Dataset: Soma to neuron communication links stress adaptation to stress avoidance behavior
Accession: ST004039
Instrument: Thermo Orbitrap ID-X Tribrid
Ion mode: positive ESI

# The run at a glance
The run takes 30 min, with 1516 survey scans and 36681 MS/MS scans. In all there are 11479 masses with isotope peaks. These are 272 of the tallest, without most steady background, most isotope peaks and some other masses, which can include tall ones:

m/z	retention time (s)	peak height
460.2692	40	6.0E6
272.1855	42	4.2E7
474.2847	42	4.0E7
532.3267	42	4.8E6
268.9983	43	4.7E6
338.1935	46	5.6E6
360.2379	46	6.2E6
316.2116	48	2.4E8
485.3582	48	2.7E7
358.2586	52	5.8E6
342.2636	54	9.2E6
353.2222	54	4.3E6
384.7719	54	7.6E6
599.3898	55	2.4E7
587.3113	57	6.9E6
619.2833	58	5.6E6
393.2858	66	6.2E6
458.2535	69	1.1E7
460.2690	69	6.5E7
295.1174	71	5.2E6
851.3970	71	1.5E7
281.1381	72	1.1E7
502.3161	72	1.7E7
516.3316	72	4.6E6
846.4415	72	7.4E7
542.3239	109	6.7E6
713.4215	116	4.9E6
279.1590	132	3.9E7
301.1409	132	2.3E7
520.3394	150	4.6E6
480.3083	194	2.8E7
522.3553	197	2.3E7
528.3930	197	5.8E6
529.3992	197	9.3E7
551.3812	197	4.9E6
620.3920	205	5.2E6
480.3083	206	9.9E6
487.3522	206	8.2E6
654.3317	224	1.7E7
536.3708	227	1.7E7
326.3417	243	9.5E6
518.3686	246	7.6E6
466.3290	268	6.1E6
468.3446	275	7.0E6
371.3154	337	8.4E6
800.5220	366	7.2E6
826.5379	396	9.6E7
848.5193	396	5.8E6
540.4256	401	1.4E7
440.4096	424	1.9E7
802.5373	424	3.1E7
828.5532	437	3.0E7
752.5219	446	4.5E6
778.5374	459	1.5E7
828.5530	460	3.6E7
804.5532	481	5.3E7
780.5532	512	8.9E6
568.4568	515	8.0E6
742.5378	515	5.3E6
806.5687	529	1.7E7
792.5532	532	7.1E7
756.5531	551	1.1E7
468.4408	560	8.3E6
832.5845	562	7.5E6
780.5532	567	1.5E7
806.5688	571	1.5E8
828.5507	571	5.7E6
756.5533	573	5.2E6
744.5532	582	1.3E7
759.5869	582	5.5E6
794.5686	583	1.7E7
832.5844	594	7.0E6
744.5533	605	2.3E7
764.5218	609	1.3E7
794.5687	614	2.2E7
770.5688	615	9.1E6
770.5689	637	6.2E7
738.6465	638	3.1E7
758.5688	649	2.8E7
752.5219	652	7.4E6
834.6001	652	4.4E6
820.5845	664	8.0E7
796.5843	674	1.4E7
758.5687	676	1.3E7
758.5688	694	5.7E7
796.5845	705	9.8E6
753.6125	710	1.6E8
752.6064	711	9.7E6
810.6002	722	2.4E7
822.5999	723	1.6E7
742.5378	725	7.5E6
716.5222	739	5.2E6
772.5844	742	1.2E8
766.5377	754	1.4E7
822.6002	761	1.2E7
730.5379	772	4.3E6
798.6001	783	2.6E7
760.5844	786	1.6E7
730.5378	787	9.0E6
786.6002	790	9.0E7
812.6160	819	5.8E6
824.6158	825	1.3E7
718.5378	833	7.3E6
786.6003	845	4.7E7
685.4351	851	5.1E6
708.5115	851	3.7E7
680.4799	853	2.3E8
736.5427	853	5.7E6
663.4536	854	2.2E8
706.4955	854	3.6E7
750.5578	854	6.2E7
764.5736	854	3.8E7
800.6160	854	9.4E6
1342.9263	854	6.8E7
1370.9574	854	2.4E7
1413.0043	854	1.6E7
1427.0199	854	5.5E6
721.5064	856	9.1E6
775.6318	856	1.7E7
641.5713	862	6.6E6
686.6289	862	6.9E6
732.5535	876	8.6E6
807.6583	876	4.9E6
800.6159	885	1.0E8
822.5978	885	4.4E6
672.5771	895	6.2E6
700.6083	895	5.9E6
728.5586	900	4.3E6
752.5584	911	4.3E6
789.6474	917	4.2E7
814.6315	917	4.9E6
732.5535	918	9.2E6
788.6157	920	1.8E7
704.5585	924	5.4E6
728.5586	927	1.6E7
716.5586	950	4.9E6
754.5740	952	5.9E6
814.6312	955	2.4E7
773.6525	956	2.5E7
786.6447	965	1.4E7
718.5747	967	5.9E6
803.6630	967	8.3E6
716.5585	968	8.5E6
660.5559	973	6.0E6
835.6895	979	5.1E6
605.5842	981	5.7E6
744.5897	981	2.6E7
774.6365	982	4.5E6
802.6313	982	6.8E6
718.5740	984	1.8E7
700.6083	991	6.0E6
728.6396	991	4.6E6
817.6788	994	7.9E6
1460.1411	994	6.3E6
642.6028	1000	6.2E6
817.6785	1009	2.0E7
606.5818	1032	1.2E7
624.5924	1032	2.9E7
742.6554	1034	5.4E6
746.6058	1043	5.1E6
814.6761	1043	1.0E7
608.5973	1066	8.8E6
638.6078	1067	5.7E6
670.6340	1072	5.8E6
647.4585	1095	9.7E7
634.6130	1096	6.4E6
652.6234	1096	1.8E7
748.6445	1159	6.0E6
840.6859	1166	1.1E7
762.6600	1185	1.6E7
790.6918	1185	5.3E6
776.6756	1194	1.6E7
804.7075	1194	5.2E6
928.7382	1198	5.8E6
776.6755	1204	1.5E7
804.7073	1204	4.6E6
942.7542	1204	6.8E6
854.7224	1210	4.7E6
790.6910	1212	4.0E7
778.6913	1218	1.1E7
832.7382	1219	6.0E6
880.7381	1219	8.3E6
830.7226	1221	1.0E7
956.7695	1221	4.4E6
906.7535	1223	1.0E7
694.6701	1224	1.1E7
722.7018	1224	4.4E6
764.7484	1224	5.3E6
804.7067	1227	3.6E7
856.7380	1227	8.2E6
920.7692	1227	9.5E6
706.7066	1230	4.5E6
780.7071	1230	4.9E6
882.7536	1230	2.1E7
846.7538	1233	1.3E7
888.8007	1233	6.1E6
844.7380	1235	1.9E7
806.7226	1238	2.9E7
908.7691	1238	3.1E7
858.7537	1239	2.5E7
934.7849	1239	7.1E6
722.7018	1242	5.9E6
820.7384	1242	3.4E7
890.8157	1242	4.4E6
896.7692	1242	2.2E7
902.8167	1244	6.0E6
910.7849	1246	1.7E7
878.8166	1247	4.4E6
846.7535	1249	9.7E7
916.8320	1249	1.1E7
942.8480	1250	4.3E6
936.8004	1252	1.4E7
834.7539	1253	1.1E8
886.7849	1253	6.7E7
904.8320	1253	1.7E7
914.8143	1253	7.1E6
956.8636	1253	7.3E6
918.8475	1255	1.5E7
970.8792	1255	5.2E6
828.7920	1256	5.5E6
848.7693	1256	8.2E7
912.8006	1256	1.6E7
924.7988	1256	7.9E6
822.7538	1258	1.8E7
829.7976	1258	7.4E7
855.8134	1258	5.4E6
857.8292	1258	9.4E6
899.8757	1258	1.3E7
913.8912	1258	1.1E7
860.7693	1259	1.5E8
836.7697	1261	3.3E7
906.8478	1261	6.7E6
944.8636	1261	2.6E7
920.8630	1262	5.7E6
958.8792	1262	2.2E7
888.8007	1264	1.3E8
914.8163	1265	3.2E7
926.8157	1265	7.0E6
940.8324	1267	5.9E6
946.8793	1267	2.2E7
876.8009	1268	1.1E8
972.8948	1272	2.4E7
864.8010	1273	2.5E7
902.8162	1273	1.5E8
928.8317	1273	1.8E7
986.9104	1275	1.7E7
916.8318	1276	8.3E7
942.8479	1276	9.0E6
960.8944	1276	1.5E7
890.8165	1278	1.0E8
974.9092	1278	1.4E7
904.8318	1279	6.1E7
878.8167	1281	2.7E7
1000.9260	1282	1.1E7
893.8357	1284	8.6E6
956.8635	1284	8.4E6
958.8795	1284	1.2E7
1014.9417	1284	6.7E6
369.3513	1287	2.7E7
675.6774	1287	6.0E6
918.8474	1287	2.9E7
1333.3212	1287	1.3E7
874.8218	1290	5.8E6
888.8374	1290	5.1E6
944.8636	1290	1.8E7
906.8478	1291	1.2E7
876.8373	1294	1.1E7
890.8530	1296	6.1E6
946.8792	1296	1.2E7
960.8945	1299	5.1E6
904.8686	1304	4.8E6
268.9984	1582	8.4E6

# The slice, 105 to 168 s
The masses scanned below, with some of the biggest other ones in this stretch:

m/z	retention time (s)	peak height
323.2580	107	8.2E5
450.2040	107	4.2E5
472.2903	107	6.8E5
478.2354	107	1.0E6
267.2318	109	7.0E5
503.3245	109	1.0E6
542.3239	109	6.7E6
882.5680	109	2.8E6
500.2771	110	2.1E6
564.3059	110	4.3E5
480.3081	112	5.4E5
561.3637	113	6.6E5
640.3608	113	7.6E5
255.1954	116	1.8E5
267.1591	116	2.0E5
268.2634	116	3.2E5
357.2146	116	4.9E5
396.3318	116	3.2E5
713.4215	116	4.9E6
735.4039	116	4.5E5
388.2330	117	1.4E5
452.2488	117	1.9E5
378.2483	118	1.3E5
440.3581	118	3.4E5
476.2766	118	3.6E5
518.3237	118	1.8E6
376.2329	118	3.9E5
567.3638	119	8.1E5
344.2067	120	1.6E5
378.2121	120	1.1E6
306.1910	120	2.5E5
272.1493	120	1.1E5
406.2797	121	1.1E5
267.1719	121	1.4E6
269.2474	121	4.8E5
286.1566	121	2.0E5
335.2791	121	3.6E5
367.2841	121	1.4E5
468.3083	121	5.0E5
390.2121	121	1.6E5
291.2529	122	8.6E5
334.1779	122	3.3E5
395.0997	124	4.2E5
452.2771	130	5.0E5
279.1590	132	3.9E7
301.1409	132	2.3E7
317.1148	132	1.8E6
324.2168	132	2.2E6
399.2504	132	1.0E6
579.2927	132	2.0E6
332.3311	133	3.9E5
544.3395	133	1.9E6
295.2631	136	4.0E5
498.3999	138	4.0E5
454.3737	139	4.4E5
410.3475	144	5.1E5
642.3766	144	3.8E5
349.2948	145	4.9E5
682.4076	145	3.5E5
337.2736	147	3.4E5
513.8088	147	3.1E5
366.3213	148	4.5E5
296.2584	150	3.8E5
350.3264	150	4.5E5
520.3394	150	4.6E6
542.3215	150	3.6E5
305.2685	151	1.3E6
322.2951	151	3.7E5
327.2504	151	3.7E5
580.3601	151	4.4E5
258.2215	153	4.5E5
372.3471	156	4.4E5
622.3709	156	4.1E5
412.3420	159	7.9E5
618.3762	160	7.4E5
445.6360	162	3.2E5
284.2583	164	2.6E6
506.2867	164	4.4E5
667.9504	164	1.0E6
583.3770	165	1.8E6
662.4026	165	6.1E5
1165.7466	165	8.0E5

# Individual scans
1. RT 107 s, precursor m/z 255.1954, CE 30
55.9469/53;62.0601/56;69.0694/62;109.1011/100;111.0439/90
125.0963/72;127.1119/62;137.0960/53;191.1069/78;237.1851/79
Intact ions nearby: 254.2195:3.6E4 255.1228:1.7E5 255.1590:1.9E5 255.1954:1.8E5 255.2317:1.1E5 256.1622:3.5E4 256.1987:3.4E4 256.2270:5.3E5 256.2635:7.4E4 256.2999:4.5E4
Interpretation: Ion formula C15H27O3+; adduct and structure open. Confidence 0.97.
Assigned peaks: 69.0694 C5H9+ (loss of C10H18O3) | 109.1011 C8H13+ (loss of C7H14O3) | 111.0439 C6H7O2+ (loss of C9H20O) | 125.0963 C8H13O+ (loss of C7H14O2) | 127.1119 C8H15O+ (loss of C7H12O2) | 137.0960 C9H13O+ (loss of C6H14O2) | 237.1851 C15H25O2+ (loss of H2O)

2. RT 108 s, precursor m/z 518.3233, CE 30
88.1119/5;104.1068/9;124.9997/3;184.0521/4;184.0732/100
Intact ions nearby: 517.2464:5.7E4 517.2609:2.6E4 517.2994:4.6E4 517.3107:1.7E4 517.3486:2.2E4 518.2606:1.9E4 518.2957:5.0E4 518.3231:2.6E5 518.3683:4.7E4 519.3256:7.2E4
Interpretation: Lipid: LPC 18:3 (C26H48NO7P, [M+H]+).
Assigned peaks: 88.1119 C5H14N+ | 104.1068 C5H14NO+ | 184.0732 C5H15NO4P+

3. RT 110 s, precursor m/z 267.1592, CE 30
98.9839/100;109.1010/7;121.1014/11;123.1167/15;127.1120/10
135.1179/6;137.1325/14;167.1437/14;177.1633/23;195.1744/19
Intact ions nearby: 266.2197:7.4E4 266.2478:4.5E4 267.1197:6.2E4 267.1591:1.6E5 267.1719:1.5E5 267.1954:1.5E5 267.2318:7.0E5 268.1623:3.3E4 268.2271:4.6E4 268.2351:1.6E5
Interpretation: Ion formula C15H23O4+; adduct and structure open. Confidence 0.99. The spectrum may be mixed.
Assigned peaks: 109.1010 C8H13+ (loss of C7H10O4) | 121.1014 C9H13+ (loss of C6H10O4) | 123.1167 C9H15+ (loss of C6H8O4) | 127.1120 C8H15O+ (loss of C7H8O3) | 137.1325 C10H17+ (loss of C5H6O4) | 167.1437 C11H19O+ (loss of C4H4O3) | 177.1633 C13H21+ (loss of C2H2O4) | 195.1744 C13H23O+ (loss of C2O3)

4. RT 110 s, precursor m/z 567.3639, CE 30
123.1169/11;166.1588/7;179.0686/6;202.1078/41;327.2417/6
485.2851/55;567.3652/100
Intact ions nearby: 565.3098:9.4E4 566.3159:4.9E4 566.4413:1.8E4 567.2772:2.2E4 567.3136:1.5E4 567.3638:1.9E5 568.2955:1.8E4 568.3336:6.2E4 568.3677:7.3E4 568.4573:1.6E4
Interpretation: C30H51N2O8+; most likely C30H50N2O8 as [M+H]+. No structure assigned. Confidence 0.72.
Assigned peaks: 123.1169 C9H15+ | 166.1588 C11H20N+ | 202.1078 C9H16NO4+ | 327.2417 C21H31N2O+ | 485.2851 C24H41N2O8+ (loss of C6H10) | 567.3652 C30H51N2O8+ (precursor)

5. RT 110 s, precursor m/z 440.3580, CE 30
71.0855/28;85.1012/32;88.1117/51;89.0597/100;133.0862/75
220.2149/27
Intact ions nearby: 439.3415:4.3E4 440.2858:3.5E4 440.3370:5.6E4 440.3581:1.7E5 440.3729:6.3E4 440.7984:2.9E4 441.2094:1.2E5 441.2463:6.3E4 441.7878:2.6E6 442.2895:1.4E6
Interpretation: Best ion formula, uncertain: C22H50NO7+. Confidence 0.72. The spectrum may be mixed.
Assigned peaks: 71.0855 C5H11+ | 85.1012 C6H13+ | 89.0597 C4H9O2+ | 133.0862 C6H13O3+

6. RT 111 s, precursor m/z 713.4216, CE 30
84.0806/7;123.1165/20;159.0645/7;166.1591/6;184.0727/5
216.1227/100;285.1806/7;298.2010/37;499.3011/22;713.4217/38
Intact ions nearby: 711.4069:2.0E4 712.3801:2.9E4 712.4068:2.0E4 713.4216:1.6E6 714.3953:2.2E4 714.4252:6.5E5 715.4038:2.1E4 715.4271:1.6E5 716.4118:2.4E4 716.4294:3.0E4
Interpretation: Best ion formula, uncertain: C36H61N2O12+. Confidence 0.67.
Assigned peaks: 84.0806 C5H10N+ | 123.1165 C9H15+ | 159.0645 C7H11O4+ | 166.1591 C11H20N+ | 216.1227 C10H18NO4+ | 285.1806 C14H25N2O4+ | 298.2010 C16H28NO4+ | 499.3011 C25H43N2O8+ | 713.4217 C36H61N2O12+ (precursor)

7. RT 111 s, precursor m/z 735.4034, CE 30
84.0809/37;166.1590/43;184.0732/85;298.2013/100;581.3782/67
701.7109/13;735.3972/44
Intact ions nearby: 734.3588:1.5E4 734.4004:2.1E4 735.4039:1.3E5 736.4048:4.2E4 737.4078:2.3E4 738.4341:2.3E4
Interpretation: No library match. Formula candidates: C36H60N2NaO12+ 0.11. Fragments with one fitting formula: 166.1590 C11H20N+, 84.0809 C5H10N+.

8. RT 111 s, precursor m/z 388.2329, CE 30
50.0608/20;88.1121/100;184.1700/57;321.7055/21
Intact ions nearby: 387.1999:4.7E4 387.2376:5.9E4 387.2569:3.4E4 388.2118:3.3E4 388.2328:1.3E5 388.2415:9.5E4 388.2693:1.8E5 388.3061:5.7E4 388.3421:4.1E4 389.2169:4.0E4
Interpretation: Best ion formula, uncertain: C19H34NO7+. This ion alone may not settle the call. Confidence 0.80. The spectrum may be mixed.
Assigned peaks: 88.1121 C5H14N+ | 184.1700 C11H22NO+

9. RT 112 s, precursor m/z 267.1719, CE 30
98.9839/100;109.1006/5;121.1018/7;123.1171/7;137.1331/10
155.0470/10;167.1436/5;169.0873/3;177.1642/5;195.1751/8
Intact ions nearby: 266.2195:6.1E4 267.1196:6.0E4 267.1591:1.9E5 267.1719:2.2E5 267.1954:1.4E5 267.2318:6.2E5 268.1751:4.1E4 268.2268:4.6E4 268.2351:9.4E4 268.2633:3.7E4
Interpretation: Best structure, with high confidence: Tributyl phosphate, CCCCOP(=O)(OCCCC)OCCCC (C12H27O4P, [M+H]+). Confidence 0.94. Likely class: Organic phosphoric acids and derivatives.
Possible structures for C12H27O4P [M+H]+ (probability): 94% Tributyl phosphate, CCCCOP(=O)(OCCCC)OCCCC | 6% not listed
Assigned peaks: 98.9839 H4O4P+ (loss of C12H24) | 109.1006 C8H13+ | 121.1018 C9H13+ | 123.1171 C9H15+ | 137.1331 C10H17+ | 155.0470 C4H12O4P+ (loss of C8H16) | 167.1436 C11H19O+

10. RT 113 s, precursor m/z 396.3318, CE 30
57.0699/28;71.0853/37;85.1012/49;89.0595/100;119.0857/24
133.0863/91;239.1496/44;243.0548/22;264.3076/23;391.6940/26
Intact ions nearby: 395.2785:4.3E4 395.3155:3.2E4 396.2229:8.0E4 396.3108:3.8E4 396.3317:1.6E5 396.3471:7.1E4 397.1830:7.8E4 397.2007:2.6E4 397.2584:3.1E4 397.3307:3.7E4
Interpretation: C20H46NO6+; most likely C20H42O6 as [M+NH4]+. No structure assigned. Confidence 0.93. Likely class: Organooxygen compounds.
Possible structures for C20H42O6 [M+NH4]+ (probability): 52% 2-[2-[2-[2-(2-decoxyethoxy)ethoxy]ethoxy]ethoxy]ethanol, CCCCCCCCCCOCCOCCOCCOCCOCCO | 6% CCCCC(C)CCCCOCCOCCOCCOCCOCCO | 5% CCCCCCC(C)CCOCCOCCOCCOCCOCCO | 4% CC(C)CCCCCCCOCCOCCOCCOCCOCCO | 4% CCCCCC(C)CCCOCCOCCOCCOCCOCCO | 29% not listed
Assigned peaks: 57.0699 C4H9+ | 71.0853 C5H11+ | 85.1012 C6H13+ | 89.0595 C4H9O2+ | 119.0857 C9H11+ | 133.0863 C6H13O3+

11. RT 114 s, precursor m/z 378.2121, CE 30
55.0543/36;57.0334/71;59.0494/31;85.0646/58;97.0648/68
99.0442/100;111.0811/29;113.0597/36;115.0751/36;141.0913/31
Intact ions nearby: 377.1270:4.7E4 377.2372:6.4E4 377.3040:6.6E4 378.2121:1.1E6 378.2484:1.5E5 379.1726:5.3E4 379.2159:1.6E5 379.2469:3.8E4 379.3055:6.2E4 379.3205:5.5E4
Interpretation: C17H32NO8+; most likely C17H28O8 as [M+NH4]+. No structure assigned. Confidence 0.88.
Possible structures for C17H28O8 [M+NH4]+ (probability): 28% C(OCC(COCC1CO1)(COCC1CO1)COCC1CO1)C1CO1 | 5% CCC(=O)OCC(COC(=O)CC)(COC(=O)CC)COC(=O)CC | 67% not listed
Assigned peaks: 55.0543 C4H7+ | 57.0334 C3H5O+ | 59.0494 C3H7O+ | 85.0646 C5H9O+ | 97.0648 C6H9O+ | 99.0442 C5H7O2+ | 111.0811 C7H11O+ | 113.0597 C6H9O2+ | 115.0751 C6H11O2+ | 141.0913 C8H13O2+

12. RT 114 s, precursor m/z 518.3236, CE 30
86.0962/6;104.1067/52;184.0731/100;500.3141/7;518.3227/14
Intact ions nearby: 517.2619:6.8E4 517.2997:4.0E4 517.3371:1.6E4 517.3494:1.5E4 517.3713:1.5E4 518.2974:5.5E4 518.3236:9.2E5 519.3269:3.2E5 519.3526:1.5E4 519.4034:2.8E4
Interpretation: Lipid: LPC 18:3 (C26H48NO7P, [M+H]+). Double-bond position and branching are not determined.
Assigned peaks: 86.0962 C5H12N+ | 104.1067 C5H14NO+ | 184.0731 C5H15NO4P+ | 500.3141 C26H47NO6P+ (loss of H2O) | 518.3227 C26H49NO7P+ (precursor)

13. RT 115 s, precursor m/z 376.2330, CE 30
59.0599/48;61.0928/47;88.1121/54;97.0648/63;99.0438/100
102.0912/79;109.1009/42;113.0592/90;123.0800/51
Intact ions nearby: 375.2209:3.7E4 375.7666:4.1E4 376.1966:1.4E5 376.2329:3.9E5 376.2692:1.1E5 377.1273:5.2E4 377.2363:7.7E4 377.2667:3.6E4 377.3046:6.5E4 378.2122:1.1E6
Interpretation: Best ion formula, uncertain: C18H34NO7+. Confidence 0.67.
Assigned peaks: 88.1121 C5H14N+ | 97.0648 C6H9O+ | 99.0438 C5H7O2+ | 102.0912 C5H12NO+ | 109.1009 C8H13+ | 113.0592 C6H9O2+ | 123.0800 C8H11O+

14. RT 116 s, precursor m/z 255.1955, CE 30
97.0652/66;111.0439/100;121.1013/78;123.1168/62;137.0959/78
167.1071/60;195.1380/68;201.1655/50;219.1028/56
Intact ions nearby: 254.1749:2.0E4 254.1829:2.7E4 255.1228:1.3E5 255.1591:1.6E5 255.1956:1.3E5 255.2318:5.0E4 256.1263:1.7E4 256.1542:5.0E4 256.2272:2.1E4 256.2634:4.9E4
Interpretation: Ion formula C15H27O3+; adduct and structure open. Confidence 0.99.
Assigned peaks: 97.0652 C6H9O+ (loss of C9H18O2) | 111.0439 C6H7O2+ (loss of C9H20O) | 121.1013 C9H13+ (loss of C6H14O3) | 123.1168 C9H15+ (loss of C6H12O3) | 137.0959 C9H13O+ (loss of C6H14O2) | 167.1071 C10H15O2+ (loss of C5H12O) | 195.1380 C12H19O2+ (loss of C3H8O)

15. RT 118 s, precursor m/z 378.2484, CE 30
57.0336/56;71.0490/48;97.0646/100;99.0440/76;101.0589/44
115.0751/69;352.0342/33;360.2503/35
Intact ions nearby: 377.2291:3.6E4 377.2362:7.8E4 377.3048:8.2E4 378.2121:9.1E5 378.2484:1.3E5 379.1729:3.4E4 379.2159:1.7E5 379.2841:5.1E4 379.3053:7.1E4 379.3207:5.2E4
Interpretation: Ion formula C18H36NO7+; adduct and structure open. Confidence 0.90.
Assigned peaks: 57.0336 C3H5O+ | 71.0490 C4H7O+ | 97.0646 C6H9O+ | 99.0440 C5H7O2+ | 101.0589 C5H9O2+ | 115.0751 C6H11O2+

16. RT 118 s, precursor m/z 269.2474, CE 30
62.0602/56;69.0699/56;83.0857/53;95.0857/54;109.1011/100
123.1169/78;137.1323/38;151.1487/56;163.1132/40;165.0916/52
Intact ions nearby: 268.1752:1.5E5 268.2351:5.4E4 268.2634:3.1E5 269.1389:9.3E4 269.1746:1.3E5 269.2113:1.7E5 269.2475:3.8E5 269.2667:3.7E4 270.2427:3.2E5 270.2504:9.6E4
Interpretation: Ion formula C17H33O2+; adduct and structure open. Confidence 0.93.
Assigned peaks: 69.0699 C5H9+ | 83.0857 C6H11+ (loss of C11H22O2) | 95.0857 C7H11+ (loss of C10H22O2) | 109.1011 C8H13+ (loss of C9H20O2) | 123.1169 C9H15+ (loss of C8H18O2) | 137.1323 C10H17+ (loss of C7H16O2) | 151.1487 C11H19+ (loss of C6H14O2)

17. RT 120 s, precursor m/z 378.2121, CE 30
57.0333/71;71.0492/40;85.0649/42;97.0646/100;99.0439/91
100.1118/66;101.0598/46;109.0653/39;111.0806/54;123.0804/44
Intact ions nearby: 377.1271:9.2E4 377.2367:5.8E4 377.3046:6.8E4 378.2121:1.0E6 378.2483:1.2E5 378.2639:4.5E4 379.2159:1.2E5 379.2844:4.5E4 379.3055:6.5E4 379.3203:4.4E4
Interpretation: Ion formula C17H32NO8+; adduct and structure open. Confidence 0.98.
Assigned peaks: 57.0333 C3H5O+ | 71.0492 C4H7O+ | 85.0649 C5H9O+ | 97.0646 C6H9O+ | 99.0439 C5H7O2+ | 101.0598 C5H9O2+ | 109.0653 C7H9O+ | 111.0806 C7H11O+ | 123.0804 C8H11O+

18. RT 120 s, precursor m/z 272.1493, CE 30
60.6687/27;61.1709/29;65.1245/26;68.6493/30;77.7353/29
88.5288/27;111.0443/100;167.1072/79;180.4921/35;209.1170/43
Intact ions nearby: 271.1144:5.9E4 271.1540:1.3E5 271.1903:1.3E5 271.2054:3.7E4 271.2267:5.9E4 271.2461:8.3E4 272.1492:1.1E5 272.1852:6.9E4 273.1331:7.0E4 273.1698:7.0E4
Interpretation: Best ion formula, uncertain: C13H22NO5+. Confidence 0.83.
Assigned peaks: 111.0443 C6H7O2+ (loss of C7H15NO3) | 167.1072 C10H15O2+ (loss of C3H7NO3) | 209.1170 C12H17O3+ (loss of CH5NO2)

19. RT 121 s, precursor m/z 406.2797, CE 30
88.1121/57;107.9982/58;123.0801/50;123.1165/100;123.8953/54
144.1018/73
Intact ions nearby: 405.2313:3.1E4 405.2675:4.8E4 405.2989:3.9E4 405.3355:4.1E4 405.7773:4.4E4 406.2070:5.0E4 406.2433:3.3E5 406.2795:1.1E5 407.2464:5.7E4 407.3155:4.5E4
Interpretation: Best ion formula, uncertain: C20H40NO7+. This ion alone may not settle the call. Confidence 0.65. The spectrum may be mixed.
Assigned peaks: 88.1121 C5H14N+ | 123.0801 C8H11O+ | 123.1165 C9H15+ | 144.1018 C7H14NO2+

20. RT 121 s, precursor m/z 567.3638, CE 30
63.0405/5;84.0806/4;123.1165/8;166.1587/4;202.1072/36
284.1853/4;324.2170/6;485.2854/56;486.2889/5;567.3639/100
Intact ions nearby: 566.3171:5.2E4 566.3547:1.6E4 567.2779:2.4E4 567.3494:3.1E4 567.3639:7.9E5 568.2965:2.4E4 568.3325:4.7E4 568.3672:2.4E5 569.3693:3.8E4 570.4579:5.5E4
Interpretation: C30H51N2O8+; most likely C30H50N2O8 as [M+H]+. No structure assigned. Confidence 0.74.
Assigned peaks: 84.0806 C5H10N+ | 123.1165 C9H15+ | 166.1587 C11H20N+ | 202.1072 C9H16NO4+ | 284.1853 C15H26NO4+ | 324.2170 C18H30NO4+ | 485.2854 C24H41N2O8+ (loss of C6H10) | 567.3639 C30H51N2O8+ (precursor)

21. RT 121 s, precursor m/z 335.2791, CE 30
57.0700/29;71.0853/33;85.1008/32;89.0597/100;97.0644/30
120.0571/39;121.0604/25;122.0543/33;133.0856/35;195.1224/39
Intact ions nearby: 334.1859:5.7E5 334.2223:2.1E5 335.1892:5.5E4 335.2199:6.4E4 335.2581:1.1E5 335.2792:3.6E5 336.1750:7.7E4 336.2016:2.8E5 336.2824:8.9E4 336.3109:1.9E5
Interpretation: Tentatively 2-[2-[2-(2-decoxyethoxy)ethoxy]ethoxy]ethanol, CCCCCCCCCCOCCOCCOCCOCCO or a related isomer (C18H38O5, [M+H]+). Confidence 0.62. Likely class: Organooxygen compounds. The spectrum may be mixed.
Assigned peaks: 57.0700 C4H9+ | 71.0853 C5H11+ | 85.1008 C6H13+ | 97.0644 C6H9O+ | 195.1224 C8H19O5+ (loss of C10H20)

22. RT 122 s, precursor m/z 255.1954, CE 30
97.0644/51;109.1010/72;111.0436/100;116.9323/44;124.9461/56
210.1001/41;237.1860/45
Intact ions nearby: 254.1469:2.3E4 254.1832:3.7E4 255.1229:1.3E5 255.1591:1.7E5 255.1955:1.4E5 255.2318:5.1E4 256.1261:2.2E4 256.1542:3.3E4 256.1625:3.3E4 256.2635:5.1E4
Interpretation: Ion formula C15H27O3+; adduct and structure open. Confidence 0.96.
Assigned peaks: 97.0644 C6H9O+ (loss of C9H18O2) | 109.1010 C8H13+ (loss of C7H14O3) | 111.0436 C6H7O2+ (loss of C9H20O)

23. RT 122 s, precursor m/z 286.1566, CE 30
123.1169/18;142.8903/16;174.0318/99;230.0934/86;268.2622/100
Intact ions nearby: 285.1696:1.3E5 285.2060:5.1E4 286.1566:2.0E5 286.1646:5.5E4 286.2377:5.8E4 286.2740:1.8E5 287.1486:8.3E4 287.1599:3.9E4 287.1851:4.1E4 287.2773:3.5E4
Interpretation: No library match. No confident formula. Losses from the precursor: C4H8 to 230.0934. Fragments with one fitting formula: 123.1169 C9H15+. The spectrum may be mixed.

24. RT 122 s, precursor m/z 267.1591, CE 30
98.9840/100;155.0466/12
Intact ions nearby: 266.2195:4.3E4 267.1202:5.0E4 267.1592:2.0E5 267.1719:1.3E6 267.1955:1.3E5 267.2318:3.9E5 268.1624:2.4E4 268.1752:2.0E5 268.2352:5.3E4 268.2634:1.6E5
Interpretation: Ion formula C15H23O4+; adduct and structure open. This scan alone may not settle the call. Some main peaks are unassigned, so the spectrum may be mixed. The spectrum may be mixed.

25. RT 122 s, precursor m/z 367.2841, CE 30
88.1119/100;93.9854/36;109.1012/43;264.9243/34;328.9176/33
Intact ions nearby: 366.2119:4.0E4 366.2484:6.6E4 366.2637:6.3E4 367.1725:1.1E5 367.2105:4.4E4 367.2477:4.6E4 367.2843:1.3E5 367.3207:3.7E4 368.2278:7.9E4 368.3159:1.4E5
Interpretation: Ion formula C22H39O4+; adduct and structure open. This ion alone may not settle the call. Some main peaks are unassigned, so the spectrum may be mixed. The spectrum may be mixed.

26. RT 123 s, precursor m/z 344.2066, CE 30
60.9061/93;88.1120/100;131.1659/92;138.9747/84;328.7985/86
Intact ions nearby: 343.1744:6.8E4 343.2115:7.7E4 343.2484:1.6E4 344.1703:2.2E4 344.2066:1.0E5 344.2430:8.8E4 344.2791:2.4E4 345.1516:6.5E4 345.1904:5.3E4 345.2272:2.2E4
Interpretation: Best ion formula, uncertain: C17H30NO6+. This ion alone may not settle the call. Some main peaks are unassigned, so the spectrum may be mixed. The spectrum may be mixed.

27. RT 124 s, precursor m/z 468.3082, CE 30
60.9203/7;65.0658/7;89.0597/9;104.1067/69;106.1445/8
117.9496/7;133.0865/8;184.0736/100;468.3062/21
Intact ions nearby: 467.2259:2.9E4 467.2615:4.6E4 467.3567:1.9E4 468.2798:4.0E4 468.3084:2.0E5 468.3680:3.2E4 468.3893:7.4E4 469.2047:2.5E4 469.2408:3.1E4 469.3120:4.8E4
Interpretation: LPC 14:0, C22H46NO7P, [M+H]+; lysophosphatidylcholine by its class-specific fragments.
Assigned peaks: 89.0597 C4H9O2+ | 104.1067 C5H14NO+ | 133.0865 C6H13O3+ | 184.0736 C5H15NO4P+ | 468.3062 C22H47NO7P+ (precursor)

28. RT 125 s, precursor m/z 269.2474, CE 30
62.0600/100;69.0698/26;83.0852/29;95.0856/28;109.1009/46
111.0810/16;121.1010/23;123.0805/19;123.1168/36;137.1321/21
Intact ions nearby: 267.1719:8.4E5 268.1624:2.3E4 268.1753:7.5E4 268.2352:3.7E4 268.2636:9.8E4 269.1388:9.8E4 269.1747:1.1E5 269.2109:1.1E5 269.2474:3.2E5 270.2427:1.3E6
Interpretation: C17H33O2+; most likely C17H32O2 as [M+H]+. No structure assigned. Confidence 0.72. The spectrum may be mixed.
Assigned peaks: 69.0698 C5H9+ | 83.0852 C6H11+ (loss of C11H22O2) | 95.0856 C7H11+ (loss of C10H22O2) | 109.1009 C8H13+ (loss of C9H20O2) | 111.0810 C7H11O+ (loss of C10H22O) | 121.1010 C9H13+ | 123.0805 C8H11O+ | 123.1168 C9H15+ (loss of C8H18O2) | 137.1321 C10H17+ (loss of C7H16O2)

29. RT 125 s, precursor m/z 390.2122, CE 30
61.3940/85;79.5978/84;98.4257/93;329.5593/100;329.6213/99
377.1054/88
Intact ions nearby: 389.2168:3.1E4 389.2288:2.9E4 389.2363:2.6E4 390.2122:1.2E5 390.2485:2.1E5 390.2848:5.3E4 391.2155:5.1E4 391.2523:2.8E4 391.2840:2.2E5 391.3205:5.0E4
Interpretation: Best ion formula, uncertain: C18H32NO8+. This scan alone may not settle the call. Some main peaks are unassigned, so the spectrum may be mixed. The spectrum may be mixed.

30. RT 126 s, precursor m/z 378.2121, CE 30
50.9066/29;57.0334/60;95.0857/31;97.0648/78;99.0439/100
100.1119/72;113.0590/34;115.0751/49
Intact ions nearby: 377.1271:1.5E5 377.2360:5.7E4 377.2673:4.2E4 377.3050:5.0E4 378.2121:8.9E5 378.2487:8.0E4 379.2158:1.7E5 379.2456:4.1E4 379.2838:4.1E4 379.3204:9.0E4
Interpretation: Best ion formula, uncertain: C17H32NO8+. Confidence 0.70.
Assigned peaks: 57.0334 C3H5O+ | 95.0857 C7H11+ | 97.0648 C6H9O+ | 99.0439 C5H7O2+ | 100.1119 C6H14N+ | 113.0590 C6H9O2+ | 115.0751 C6H11O2+

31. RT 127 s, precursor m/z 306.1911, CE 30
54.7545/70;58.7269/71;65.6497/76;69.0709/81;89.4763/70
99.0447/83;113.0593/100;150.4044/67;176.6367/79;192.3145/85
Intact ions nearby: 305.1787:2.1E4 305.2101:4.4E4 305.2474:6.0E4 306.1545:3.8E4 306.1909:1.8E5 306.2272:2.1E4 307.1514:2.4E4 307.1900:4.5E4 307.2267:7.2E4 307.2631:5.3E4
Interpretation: Best ion formula, uncertain: C14H28NO6+. Some main peaks are unassigned, so the spectrum may be mixed.

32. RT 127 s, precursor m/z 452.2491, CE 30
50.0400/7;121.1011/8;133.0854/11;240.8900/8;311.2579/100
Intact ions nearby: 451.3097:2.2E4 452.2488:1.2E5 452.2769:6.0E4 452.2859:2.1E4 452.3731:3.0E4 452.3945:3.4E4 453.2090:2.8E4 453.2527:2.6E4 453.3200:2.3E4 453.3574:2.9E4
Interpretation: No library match. Formula candidates: C20H38NO10+ 0.88. The first would be C20H34O10 as [M+NH4]+. Under C20H38NO10+: peaks explained: 311.2579 C19H35O3+, 133.0854 C6H13O3+, 121.1011 C9H13+. The spectrum may be mixed.

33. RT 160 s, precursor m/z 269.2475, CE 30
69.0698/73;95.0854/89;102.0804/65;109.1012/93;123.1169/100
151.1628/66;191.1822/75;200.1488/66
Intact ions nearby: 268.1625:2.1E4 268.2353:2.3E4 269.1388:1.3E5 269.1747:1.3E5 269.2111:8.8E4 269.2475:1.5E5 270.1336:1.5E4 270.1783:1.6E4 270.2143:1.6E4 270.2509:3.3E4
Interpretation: Best ion formula, uncertain: C17H33O2+. Confidence 0.75. The spectrum may be mixed.
Assigned peaks: 69.0698 C5H9+ | 95.0854 C7H11+ (loss of C10H22O2) | 109.1012 C8H13+ (loss of C9H20O2) | 123.1169 C9H15+ (loss of C8H18O2)

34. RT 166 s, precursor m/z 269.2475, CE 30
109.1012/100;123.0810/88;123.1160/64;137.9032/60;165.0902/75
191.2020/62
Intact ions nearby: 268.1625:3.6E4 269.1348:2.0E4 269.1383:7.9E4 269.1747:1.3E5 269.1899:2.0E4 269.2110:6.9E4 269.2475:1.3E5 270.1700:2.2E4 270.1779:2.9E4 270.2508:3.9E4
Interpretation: Ion formula C17H33O2+; adduct and structure open. This scan alone may not settle the call. Confidence 0.93. The spectrum may be mixed.
Assigned peaks: 109.1012 C8H13+ (loss of C9H20O2) | 123.0810 C8H11O+ | 123.1160 C9H15+ (loss of C8H18O2)

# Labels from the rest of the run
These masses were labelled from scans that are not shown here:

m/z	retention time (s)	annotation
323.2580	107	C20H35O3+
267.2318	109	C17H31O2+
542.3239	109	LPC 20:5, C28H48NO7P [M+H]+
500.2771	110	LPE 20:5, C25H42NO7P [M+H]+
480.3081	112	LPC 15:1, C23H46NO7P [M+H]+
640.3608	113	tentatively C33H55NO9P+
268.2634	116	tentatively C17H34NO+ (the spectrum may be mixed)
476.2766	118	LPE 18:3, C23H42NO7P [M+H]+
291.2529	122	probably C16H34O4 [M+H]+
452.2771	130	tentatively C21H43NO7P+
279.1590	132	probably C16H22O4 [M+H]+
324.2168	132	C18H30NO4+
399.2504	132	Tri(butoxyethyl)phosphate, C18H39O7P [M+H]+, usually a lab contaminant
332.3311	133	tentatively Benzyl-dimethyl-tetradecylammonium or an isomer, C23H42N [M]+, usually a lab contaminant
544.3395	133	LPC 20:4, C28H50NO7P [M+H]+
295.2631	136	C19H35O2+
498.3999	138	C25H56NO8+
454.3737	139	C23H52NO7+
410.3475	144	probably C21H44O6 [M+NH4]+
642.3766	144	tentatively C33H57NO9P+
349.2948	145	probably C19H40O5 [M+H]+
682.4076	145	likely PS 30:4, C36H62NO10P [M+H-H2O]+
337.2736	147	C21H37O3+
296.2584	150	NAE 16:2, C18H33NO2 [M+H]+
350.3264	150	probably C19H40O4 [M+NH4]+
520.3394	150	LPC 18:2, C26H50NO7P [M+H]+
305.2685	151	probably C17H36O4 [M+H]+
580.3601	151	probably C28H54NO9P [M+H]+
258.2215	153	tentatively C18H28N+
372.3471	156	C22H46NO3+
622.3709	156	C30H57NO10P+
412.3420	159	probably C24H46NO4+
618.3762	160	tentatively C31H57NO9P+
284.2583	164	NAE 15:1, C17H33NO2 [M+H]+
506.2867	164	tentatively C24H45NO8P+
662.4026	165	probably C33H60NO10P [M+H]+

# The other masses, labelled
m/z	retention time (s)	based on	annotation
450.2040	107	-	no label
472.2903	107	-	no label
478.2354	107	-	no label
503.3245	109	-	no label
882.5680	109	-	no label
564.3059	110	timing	probably [M+Na]+ of the molecule that gives 542.3239 (LPC 20:5)
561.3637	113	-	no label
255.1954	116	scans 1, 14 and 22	C15H27O3+
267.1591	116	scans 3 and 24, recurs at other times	C15H23O4+ (the spectrum may be mixed) (perhaps background, or a peak's tail)
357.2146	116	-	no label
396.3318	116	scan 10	probably C20H42O6 [M+NH4]+
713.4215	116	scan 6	tentatively C36H61N2O12+
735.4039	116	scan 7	no label
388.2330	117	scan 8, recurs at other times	tentatively C19H34NO7+ (the spectrum may be mixed) (perhaps background, or a peak's tail)
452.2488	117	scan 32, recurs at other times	no label (perhaps background, or a peak's tail)
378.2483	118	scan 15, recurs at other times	C18H36NO7+ (perhaps background, or a peak's tail)
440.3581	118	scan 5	tentatively C22H50NO7+ (the spectrum may be mixed)
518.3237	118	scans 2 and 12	LPC 18:3, C26H48NO7P [M+H]+
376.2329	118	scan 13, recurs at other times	tentatively C18H34NO7+ (perhaps background, or a peak's tail)
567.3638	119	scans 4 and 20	probably C30H50N2O8 [M+H]+
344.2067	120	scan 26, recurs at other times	tentatively C17H30NO6+ (the spectrum may be mixed) (perhaps background, or a peak's tail)
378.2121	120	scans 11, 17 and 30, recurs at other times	probably C17H28O8 [M+NH4]+ (perhaps background, or a peak's tail)
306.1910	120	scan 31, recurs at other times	tentatively C14H28NO6+ (the spectrum may be mixed) (perhaps background, or a peak's tail)
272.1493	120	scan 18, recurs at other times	tentatively C13H22NO5+ (perhaps background, or a peak's tail)
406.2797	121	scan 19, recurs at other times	tentatively C20H40NO7+ (the spectrum may be mixed) (perhaps background, or a peak's tail)
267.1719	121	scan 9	Tributyl phosphate, C12H27O4P [M+H]+, usually a lab contaminant
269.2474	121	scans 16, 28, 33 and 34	probably C17H32O2 [M+H]+ (the spectrum may be mixed)
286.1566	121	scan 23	no label
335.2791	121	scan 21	tentatively 2-[2-[2-(2-decoxyethoxy)ethoxy]ethoxy]ethanol or an isomer, C18H38O5 [M+H]+ (the spectrum may be mixed), usually a lab contaminant
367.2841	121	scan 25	probably C22H39O4+ (the spectrum may be mixed)
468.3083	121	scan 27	LPC 14:0, C22H46NO7P [M+H]+
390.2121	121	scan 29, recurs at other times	tentatively C18H32NO8+ (the spectrum may be mixed) (perhaps background, or a peak's tail)
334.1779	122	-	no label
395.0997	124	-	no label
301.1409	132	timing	probably [M+Na]+ of the molecule that gives 279.1590 (C16H22O4)
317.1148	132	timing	probably [M+K]+ of the molecule that gives 279.1590 (C16H22O4)
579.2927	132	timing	probably [2M+Na]+ of the molecule that gives 279.1590 (C16H22O4)
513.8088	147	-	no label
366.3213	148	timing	probably [M+NH4]+ of the molecule that gives 349.2948 (C19H40O5)
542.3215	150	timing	probably [M+Na]+ of the molecule that gives 520.3394 (LPC 18:2)
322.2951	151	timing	probably [M+NH4]+ of the molecule that gives 305.2685 (C17H36O4)
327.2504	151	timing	probably [M+Na]+ of the molecule that gives 305.2685 (C17H36O4)
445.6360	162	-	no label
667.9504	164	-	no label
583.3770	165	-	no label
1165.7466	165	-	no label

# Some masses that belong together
- At 109 s, 2 masses probably come from one molecule, LPC 20:5 (C28H48NO7P): 542.3239 [M+H]+ and 564.3059 [M+Na]+.
- At 132 s, 4 masses probably come from one molecule, C16H22O4: 279.1590 [M+H]+, 301.1409 [M+Na]+, 317.1148 [M+K]+ and 579.2927 [2M+Na]+.
- At 145 s, 2 masses probably come from one molecule, C19H40O5: 349.2948 [M+H]+ and 366.3213 [M+NH4]+.
- At 150 s, 2 masses probably come from one molecule, LPC 18:2 (C26H50NO7P): 520.3394 [M+H]+ and 542.3215 [M+Na]+.
- At 151 s, 3 masses probably come from one molecule, C17H36O4: 305.2685 [M+H]+, 327.2504 [M+Na]+ and 322.2951 [M+NH4]+.